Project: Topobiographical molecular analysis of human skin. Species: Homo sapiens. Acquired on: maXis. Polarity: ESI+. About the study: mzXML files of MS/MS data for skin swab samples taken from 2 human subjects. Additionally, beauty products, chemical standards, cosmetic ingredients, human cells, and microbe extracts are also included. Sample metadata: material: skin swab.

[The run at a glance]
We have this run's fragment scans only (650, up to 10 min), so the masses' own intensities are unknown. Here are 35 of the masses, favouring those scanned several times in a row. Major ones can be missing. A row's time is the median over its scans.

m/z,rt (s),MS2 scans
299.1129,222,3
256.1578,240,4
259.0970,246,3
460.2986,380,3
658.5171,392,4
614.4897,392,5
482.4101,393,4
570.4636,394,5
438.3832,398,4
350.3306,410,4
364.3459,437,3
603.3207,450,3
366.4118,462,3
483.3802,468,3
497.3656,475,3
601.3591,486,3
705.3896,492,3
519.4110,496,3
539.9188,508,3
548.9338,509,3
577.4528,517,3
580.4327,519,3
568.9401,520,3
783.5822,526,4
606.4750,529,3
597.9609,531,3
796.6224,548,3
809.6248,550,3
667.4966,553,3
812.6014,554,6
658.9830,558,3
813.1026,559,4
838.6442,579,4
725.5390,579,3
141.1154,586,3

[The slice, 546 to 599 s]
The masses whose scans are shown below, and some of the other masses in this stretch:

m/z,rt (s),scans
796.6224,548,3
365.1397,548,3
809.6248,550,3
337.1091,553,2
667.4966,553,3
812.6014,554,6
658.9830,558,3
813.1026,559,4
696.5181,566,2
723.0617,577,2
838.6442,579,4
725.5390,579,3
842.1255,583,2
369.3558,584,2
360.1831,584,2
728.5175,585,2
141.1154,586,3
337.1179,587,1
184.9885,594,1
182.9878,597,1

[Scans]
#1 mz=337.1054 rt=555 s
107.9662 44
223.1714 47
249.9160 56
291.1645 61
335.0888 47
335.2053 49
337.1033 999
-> Composition C18H18NaO5+; not identified further. This ion alone may not settle the call.

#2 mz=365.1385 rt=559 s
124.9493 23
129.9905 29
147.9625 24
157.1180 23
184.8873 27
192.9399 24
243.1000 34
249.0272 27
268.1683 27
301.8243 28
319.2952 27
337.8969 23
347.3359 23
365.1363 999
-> Tentative composition C20H22NaO5+. A better scan would help confirm this.

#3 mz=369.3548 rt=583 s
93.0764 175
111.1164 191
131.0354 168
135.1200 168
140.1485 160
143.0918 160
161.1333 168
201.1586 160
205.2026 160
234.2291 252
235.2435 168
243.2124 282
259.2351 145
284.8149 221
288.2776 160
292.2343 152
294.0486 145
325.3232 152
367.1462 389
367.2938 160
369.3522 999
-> Tentative composition C27H45+. A better scan would help confirm this.

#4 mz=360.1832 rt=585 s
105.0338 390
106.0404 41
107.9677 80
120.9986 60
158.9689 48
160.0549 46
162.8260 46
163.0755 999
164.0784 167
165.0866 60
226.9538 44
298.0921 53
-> [M+NH4]+ of C20H22O5; probably Di(propylene glycol) dibenzoate, CC(COCC(C)OC(=O)c1ccccc1)OC(=O)c1ccccc1 or a near isomer. Confidence 0.81. Likely class: Benzene and substituted derivatives.
Structure candidates for C20H22O5 [M+NH4]+, most likely first: Di(propylene glycol) dibenzoate, CC(COCC(C)OC(=O)c1ccccc1)OC(=O)c1ccccc1, p=0.34; 2-(2-benzoyloxypropoxy)propyl benzoate, CC(COC(=O)c1ccccc1)OCC(C)OC(=O)c1ccccc1, p=0.14; 2-(1-benzoyloxypropan-2-yloxy)propyl benzoate, CC(COC(=O)c1ccccc1)OC(C)COC(=O)c1ccccc1, p=0.06; 3-(3-benzoyloxypropoxy)propyl benzoate, O=C(OCCCOCCCOC(=O)c1ccccc1)c1ccccc1, p=0.04; other, p=0.42
Annotated peaks: m/z 105.0338 C7H5O+; m/z 163.0755 C10H11O2+

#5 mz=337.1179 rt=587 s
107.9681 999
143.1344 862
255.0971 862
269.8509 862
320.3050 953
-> Tentative composition C16H23ClNaO4+. This ion alone may not settle the call.

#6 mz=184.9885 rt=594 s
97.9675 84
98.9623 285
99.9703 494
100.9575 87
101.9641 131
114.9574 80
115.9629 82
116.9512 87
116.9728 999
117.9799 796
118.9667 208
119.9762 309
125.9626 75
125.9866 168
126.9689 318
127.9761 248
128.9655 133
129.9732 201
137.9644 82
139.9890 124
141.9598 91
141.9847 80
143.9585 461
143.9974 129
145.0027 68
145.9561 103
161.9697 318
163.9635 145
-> Likely inorganic or metal-containing ion. A better scan would help confirm this. Confidence 0.71.

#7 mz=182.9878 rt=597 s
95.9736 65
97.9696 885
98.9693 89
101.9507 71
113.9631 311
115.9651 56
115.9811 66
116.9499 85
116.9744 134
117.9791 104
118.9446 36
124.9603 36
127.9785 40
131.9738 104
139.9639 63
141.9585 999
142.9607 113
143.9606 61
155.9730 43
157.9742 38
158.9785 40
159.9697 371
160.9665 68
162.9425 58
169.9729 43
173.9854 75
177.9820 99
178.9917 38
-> Likely inorganic or metal-containing ion. Confidence 0.80.

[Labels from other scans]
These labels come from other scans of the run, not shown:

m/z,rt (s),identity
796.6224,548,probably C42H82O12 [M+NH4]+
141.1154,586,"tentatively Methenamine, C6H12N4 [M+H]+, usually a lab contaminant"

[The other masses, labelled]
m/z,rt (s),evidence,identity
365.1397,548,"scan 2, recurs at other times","tentatively C20H22NaO5+ (perhaps background, or a peak's tail)"
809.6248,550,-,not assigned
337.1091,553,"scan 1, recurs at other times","probably C18H18NaO5+ (perhaps background, or a peak's tail)"
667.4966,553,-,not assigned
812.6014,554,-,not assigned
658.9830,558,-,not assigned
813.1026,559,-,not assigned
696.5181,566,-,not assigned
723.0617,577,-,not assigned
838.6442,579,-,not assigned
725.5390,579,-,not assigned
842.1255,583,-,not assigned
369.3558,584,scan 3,tentatively C27H45+
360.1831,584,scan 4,"likely Di(propylene glycol) dibenzoate or an isomer, C20H22O5 [M+NH4]+, usually a lab contaminant"
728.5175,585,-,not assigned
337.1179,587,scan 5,tentatively C16H23ClNaO4+
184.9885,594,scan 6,probably an inorganic or metal-containing ion
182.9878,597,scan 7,probably an inorganic or metal-containing ion